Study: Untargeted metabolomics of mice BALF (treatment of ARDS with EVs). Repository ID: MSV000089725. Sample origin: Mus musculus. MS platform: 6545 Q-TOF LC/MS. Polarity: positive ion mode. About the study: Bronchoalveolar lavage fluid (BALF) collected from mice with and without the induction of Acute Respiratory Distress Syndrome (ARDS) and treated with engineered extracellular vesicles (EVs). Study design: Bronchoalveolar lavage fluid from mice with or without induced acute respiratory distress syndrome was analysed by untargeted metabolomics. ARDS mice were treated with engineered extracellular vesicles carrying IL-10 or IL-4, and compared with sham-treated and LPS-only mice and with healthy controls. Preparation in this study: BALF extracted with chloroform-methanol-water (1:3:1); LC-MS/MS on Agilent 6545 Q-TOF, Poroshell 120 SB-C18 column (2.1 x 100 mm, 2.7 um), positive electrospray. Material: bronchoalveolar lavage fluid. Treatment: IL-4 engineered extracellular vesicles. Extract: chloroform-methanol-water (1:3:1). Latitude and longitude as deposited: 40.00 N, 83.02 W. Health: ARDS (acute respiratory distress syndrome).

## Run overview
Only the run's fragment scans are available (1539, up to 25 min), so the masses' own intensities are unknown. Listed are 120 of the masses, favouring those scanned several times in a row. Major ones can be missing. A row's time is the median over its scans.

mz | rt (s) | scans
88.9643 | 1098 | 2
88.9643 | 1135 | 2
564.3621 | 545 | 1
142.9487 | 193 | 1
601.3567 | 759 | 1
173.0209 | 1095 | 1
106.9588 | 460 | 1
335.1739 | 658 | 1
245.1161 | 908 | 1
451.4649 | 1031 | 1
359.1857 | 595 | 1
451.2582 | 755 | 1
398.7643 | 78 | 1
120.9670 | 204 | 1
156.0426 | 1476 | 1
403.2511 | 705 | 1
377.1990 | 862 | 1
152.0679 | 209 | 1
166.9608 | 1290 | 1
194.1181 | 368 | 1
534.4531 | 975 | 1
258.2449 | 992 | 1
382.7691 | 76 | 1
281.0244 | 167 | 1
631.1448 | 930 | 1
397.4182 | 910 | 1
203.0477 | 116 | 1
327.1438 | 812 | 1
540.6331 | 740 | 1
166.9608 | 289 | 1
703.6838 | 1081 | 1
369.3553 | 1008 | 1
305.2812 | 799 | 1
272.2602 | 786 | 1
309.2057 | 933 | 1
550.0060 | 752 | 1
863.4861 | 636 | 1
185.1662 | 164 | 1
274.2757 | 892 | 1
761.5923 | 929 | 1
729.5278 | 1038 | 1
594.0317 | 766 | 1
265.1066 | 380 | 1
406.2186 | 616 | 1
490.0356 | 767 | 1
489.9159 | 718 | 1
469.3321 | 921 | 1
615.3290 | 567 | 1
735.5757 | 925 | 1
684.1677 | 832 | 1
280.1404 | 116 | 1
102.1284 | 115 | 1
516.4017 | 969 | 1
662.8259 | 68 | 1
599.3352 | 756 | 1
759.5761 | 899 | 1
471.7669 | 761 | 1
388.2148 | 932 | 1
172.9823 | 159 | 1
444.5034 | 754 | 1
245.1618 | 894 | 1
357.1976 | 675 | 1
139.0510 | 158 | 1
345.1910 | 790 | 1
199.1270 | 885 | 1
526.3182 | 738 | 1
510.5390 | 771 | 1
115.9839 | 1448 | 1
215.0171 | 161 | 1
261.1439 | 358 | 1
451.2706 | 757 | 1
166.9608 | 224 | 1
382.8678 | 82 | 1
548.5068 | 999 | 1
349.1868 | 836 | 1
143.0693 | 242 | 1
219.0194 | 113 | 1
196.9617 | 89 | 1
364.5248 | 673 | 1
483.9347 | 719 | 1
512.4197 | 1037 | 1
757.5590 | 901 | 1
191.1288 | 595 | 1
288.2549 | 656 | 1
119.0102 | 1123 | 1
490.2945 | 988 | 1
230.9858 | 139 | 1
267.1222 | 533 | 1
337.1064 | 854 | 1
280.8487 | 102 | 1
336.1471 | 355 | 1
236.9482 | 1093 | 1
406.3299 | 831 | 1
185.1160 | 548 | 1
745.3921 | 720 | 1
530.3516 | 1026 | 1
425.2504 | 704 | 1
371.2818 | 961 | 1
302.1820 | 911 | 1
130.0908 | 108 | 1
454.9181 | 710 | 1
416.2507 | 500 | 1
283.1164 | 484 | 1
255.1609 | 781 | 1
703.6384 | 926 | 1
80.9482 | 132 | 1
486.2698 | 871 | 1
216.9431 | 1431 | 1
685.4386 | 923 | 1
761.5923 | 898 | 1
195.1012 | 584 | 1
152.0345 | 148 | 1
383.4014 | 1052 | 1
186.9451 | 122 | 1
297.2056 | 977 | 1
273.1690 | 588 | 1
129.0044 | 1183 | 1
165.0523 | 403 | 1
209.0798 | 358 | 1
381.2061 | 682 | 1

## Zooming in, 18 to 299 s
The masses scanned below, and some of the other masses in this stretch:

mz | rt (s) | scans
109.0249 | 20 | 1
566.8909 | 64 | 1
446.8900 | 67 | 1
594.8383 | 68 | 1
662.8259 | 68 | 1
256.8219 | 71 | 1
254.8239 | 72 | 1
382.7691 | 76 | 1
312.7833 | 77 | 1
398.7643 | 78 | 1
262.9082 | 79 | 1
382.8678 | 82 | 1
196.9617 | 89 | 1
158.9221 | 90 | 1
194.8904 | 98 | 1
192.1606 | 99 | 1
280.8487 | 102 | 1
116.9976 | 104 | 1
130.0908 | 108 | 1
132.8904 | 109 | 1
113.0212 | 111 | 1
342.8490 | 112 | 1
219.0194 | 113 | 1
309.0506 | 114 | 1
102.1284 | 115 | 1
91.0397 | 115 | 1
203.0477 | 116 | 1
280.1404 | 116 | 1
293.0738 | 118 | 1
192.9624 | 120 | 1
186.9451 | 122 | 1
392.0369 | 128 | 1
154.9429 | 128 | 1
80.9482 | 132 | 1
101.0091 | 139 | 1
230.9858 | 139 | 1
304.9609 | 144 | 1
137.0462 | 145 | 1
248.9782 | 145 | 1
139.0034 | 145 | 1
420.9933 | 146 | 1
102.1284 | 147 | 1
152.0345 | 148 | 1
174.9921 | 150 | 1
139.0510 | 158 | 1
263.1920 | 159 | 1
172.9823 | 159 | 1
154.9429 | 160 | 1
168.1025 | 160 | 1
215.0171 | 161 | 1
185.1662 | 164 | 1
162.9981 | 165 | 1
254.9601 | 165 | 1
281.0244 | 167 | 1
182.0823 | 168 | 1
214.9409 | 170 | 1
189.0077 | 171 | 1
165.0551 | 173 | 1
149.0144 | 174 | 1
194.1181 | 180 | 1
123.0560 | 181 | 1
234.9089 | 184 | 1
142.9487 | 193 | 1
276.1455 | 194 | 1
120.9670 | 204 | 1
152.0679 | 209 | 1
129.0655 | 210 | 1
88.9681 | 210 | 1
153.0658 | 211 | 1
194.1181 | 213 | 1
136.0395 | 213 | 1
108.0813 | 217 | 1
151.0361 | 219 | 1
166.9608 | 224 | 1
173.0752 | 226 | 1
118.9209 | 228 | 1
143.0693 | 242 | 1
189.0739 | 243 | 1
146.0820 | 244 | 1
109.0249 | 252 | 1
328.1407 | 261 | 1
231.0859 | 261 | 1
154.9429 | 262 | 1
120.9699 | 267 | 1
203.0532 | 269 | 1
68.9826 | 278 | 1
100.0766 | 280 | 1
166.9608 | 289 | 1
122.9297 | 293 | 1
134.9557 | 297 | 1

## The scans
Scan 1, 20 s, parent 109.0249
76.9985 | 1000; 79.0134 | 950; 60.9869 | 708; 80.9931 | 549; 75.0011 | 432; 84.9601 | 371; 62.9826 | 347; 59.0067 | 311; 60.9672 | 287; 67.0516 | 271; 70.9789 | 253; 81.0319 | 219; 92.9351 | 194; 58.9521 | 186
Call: Precursor loses C2H4 to 80.9931, CH2O to 79.0134, CH4O to 76.9985, C2H6O to 62.9826. No confident formula. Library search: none.

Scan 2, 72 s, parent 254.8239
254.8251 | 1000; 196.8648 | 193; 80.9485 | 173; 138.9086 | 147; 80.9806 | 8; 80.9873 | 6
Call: Reads as inorganic or metal-containing ion. Estimated probability 0.80.

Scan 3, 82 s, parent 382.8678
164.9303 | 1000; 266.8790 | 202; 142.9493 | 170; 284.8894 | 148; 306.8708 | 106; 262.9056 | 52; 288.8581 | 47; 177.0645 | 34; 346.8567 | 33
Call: Reads as inorganic or metal-containing ion. Estimated probability 0.80.

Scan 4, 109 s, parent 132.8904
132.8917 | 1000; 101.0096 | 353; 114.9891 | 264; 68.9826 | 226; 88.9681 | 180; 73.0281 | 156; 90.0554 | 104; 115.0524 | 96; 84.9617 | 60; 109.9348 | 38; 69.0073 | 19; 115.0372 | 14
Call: No confident formula. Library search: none.

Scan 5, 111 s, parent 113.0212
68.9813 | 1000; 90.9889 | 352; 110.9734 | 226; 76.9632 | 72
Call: Tentative composition C3H6NaO3+. This ion alone may not settle the call. Much of the strong signal is not assigned to this ion.

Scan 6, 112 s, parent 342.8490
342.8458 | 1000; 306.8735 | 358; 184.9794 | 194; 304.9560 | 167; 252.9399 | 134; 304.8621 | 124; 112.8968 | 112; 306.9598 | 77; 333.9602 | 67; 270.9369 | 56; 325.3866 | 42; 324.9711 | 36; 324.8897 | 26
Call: Reads as inorganic or metal-containing ion. Estimated probability 0.65.

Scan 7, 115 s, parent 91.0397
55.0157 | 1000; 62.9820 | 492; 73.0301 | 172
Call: Ion C3H7O3+, likely [M+H]+ of C3H6O3; structure open.

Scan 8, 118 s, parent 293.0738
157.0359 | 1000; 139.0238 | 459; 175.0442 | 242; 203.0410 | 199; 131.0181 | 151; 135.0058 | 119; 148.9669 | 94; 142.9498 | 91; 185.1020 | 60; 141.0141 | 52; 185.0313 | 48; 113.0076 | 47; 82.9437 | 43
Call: Tentative formulas, best first: C8H13N4O8+, score 0.12. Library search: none.

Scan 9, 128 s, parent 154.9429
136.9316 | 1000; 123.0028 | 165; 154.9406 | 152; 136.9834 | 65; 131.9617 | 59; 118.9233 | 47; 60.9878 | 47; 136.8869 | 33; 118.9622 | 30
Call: Reads as inorganic or metal-containing ion. Estimated probability 0.80.

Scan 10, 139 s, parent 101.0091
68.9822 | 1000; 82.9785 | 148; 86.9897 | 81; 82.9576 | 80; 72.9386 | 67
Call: Reads as inorganic or metal-containing ion. Estimated probability 0.80.

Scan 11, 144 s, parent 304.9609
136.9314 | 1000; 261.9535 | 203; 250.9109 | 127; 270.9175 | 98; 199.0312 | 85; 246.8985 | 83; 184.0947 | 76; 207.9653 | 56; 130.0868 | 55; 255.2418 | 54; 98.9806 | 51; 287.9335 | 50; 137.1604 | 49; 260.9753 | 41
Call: Reads as inorganic or metal-containing ion. Estimated probability 0.65.

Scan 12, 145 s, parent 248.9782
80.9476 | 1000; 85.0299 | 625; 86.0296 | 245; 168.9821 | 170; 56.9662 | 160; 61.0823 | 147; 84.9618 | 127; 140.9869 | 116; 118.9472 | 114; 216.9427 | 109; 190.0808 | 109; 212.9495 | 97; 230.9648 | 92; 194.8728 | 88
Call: Reads as inorganic or metal-containing ion. Estimated probability 0.65.

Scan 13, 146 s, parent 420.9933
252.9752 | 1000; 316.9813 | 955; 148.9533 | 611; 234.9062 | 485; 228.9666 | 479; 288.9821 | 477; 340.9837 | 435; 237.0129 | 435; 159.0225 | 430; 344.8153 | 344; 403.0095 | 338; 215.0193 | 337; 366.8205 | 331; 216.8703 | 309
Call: Reads as inorganic or metal-containing ion. Estimated probability 0.65.

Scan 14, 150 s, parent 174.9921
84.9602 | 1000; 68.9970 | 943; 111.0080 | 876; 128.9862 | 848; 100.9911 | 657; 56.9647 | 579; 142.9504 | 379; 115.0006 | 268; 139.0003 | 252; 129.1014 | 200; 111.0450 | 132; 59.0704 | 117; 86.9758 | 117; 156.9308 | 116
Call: Precursor loses CH2O2 to 128.9862, C2H2O3 to 100.9911. No confident formula. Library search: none.

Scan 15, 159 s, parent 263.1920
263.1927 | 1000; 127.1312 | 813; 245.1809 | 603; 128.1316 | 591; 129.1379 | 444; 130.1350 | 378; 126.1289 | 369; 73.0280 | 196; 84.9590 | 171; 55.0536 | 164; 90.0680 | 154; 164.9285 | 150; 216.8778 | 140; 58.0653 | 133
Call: Precursor loses H2O to 245.1809. No confident formula. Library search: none.

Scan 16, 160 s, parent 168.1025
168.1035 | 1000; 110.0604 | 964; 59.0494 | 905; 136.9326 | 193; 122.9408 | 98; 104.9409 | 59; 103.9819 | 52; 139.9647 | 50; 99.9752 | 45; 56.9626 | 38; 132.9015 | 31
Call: Tentative formulas, best first: C9H14NO2+, score 0.27. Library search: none.

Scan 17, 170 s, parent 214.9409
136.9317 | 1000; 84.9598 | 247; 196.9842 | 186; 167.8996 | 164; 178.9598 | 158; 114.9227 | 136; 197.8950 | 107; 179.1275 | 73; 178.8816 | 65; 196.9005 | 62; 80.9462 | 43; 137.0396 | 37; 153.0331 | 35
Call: Reads as inorganic or metal-containing ion. Estimated probability 0.65.

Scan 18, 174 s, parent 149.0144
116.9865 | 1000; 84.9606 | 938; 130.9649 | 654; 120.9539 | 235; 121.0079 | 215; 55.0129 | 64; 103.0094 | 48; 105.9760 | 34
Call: Reads as inorganic or metal-containing ion. Estimated probability 0.80.

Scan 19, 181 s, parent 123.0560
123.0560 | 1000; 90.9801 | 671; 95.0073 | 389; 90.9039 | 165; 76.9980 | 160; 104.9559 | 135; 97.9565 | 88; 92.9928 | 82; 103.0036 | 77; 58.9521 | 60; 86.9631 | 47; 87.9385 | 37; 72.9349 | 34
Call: Tentative composition C6H7N2O+.

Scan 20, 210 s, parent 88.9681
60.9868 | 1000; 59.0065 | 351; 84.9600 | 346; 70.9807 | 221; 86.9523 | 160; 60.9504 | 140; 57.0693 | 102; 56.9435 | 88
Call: Reads as inorganic or metal-containing ion. Estimated probability 0.80.

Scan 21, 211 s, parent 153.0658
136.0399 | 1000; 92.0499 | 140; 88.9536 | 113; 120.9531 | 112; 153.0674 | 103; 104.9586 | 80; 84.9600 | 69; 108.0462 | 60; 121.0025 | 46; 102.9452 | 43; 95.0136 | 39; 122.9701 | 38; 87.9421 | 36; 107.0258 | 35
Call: Tentatively N1-Methyl-4-pyridone-3-carboxamide, Cn1ccc(=O)c(C(N)=O)c1 (C7H8N2O2, [M+H]+). This scan alone may not settle the call. Estimated probability 0.58.
Candidates for C7H8N2O2 [M+H]+, with the chance of each: N1-Methyl-4-pyridone-3-carboxamide, Cn1ccc(=O)c(C(N)=O)c1 0.58 | other 0.42
Peak assignments: 92.0499 C6H6N+ | 136.0399 C7H6NO2+ | 153.0674 C7H9N2O2+ (precursor)

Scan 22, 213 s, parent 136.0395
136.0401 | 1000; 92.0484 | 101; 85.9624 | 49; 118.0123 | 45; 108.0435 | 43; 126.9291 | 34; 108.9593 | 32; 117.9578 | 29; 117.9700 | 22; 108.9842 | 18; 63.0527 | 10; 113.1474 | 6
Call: Appears at about the same time as scan 21, and together they fit one molecule, C7H8N2O2, as [M+H]+ there and [M+H-NH3]+ here. Going by this scan only: Precursor loses CO to 108.0435, CO2 to 92.0484. No confident formula. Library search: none.

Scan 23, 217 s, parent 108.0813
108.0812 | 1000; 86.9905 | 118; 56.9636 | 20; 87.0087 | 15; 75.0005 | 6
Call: Composition C7H10N+; not identified further.

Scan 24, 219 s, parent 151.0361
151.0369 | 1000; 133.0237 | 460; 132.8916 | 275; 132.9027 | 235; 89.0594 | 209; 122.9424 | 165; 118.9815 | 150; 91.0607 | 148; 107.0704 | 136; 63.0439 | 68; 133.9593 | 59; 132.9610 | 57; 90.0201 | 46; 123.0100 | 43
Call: No confident formula. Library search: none.

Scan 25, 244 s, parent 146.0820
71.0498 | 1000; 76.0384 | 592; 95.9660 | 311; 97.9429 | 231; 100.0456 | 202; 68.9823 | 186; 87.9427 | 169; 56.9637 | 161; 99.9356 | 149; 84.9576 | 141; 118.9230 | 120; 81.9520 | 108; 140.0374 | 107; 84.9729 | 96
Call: Composition C6H12NO3+; not identified further. Much of the strong signal is not assigned to this ion.

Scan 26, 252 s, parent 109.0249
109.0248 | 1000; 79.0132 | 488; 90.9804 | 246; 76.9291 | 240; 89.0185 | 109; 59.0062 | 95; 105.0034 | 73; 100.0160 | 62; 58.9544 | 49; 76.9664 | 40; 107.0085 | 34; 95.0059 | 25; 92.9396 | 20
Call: Precursor loses HF to 89.0185, CH2O to 79.0132. No confident formula. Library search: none.

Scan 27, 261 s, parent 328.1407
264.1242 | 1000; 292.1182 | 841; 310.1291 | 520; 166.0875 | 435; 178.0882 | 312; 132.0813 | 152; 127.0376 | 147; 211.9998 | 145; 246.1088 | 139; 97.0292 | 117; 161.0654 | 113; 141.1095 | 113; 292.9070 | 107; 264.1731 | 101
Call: Ion C15H22NO7+, likely [M+H]+ of C15H21NO7; structure open. Estimated probability 0.79.
Peak assignments: 97.0292 C5H5O2+ | 132.0813 C9H10N+ | 166.0875 C9H12NO2+ | 264.1242 C14H18NO4+ | 292.1182 C15H18NO5+ | 310.1291 C15H20NO6+

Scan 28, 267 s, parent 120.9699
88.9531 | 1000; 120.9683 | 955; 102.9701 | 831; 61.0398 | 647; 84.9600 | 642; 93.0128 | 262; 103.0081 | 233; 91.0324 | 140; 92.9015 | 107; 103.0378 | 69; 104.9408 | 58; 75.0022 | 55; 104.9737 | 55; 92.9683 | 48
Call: Reads as inorganic or metal-containing ion. Estimated probability 0.80.

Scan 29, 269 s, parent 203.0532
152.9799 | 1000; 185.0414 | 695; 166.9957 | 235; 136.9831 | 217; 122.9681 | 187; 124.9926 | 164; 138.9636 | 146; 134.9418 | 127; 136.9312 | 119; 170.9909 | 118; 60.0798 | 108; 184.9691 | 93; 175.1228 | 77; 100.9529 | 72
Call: Tentative composition C6H12NaO6+. The call may need more than this one scan. Much of the strong signal is not assigned to this ion.

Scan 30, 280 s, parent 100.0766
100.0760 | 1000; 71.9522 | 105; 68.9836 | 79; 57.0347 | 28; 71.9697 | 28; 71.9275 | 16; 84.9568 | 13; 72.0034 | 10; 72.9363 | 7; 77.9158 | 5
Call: Tentative composition C5H10NO+.

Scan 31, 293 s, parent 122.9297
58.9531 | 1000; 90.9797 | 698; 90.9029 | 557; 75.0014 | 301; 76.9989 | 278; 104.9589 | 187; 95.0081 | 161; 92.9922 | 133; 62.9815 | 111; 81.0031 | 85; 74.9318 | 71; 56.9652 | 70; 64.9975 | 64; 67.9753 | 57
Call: Reads as inorganic or metal-containing ion. Estimated probability 0.80.

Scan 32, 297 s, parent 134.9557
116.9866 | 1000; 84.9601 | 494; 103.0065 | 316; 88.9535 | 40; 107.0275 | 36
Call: Reads as inorganic or metal-containing ion. Estimated probability 0.80.

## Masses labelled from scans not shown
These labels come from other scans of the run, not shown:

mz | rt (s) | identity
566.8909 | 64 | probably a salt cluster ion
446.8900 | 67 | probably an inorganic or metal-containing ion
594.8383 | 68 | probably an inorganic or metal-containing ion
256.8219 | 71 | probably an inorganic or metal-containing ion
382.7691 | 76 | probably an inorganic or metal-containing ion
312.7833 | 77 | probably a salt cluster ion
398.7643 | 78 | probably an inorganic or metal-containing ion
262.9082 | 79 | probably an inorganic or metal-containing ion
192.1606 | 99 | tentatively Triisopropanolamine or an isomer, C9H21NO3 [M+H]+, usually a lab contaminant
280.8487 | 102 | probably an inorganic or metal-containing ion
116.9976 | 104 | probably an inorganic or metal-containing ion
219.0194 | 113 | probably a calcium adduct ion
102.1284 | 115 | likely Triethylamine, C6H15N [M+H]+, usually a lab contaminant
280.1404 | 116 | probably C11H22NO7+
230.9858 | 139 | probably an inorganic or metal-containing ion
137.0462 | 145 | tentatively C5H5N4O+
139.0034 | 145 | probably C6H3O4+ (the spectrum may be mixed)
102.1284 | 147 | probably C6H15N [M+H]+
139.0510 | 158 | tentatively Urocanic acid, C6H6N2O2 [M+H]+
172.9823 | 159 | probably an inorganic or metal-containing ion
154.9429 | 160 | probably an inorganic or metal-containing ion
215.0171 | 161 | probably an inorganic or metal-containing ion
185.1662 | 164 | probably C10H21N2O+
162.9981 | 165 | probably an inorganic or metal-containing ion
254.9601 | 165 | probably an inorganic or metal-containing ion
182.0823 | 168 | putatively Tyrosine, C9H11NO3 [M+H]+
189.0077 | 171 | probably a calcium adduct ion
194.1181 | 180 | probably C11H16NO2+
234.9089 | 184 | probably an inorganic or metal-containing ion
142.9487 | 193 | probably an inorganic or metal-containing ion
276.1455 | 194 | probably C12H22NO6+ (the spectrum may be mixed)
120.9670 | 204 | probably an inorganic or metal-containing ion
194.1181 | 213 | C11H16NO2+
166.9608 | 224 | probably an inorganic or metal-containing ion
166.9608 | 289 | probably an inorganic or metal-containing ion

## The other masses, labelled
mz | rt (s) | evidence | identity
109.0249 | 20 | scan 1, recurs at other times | unassigned (perhaps background, or a peak's tail)
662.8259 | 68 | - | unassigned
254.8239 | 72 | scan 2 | probably an inorganic or metal-containing ion
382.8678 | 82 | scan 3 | probably an inorganic or metal-containing ion
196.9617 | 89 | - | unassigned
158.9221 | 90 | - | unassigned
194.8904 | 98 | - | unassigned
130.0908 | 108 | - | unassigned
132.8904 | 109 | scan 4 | unassigned
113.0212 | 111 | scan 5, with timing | probably [M+Na]+ of the molecule that gives 91.0397 (C3H6O3)
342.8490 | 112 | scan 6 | probably an inorganic or metal-containing ion
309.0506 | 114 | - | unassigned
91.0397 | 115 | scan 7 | probably C3H6O3 [M+H]+
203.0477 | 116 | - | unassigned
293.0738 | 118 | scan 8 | unassigned
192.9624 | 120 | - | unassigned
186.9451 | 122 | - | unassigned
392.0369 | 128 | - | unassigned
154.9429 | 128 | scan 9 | probably an inorganic or metal-containing ion
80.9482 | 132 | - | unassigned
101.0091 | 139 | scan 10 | probably an inorganic or metal-containing ion
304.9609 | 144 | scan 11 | probably an inorganic or metal-containing ion
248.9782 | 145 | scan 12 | probably an inorganic or metal-containing ion
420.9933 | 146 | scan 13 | probably an inorganic or metal-containing ion
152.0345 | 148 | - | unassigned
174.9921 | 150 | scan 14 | unassigned
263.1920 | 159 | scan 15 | unassigned
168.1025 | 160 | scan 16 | unassigned
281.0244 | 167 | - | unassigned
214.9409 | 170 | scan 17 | probably an inorganic or metal-containing ion
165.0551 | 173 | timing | probably [M+H-NH3]+ of the molecule that gives 182.0823 (putatively Tyrosine)
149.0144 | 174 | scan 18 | probably an inorganic or metal-containing ion
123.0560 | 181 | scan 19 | tentatively C6H7N2O+
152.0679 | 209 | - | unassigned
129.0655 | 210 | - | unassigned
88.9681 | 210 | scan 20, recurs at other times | probably an inorganic or metal-containing ion (perhaps background, or a peak's tail)
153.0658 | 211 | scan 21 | tentatively N1-Methyl-4-pyridone-3-carboxamide, C7H8N2O2 [M+H]+
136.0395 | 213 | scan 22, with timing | probably [M+H-NH3]+ of the molecule that gives 153.0658 (tentatively N1-Methyl-4-pyridone-3-carboxamide)
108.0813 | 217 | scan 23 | probably C7H10N+
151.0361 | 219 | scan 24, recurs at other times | unassigned (perhaps background, or a peak's tail)
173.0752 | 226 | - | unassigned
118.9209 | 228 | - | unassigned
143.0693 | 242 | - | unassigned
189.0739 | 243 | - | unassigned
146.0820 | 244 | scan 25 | probably C6H12NO3+ (the spectrum may be mixed)
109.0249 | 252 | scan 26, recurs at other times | unassigned (perhaps background, or a peak's tail)
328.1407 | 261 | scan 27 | probably C15H21NO7 [M+H]+
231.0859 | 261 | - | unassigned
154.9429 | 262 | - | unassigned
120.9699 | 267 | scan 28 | probably an inorganic or metal-containing ion
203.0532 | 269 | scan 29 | tentatively C6H12NaO6+ (the spectrum may be mixed)
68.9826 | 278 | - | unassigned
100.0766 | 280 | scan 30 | tentatively C5H10NO+
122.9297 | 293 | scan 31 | probably an inorganic or metal-containing ion
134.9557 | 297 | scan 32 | probably an inorganic or metal-containing ion

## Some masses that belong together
- At 115 s, 2 masses probably come from one molecule, C3H6O3: 91.0397 [M+H]+ and 113.0212 [M+Na]+.
- At 168 s, 2 masses probably come from one molecule, putatively Tyrosine (C9H11NO3): 182.0823 [M+H]+ and 165.0551 [M+H-NH3]+.
- At 211 s, 2 masses probably come from one molecule, tentatively N1-Methyl-4-pyridone-3-carboxamide (C7H8N2O2): 153.0658 [M+H]+ and 136.0395 [M+H-NH3]+.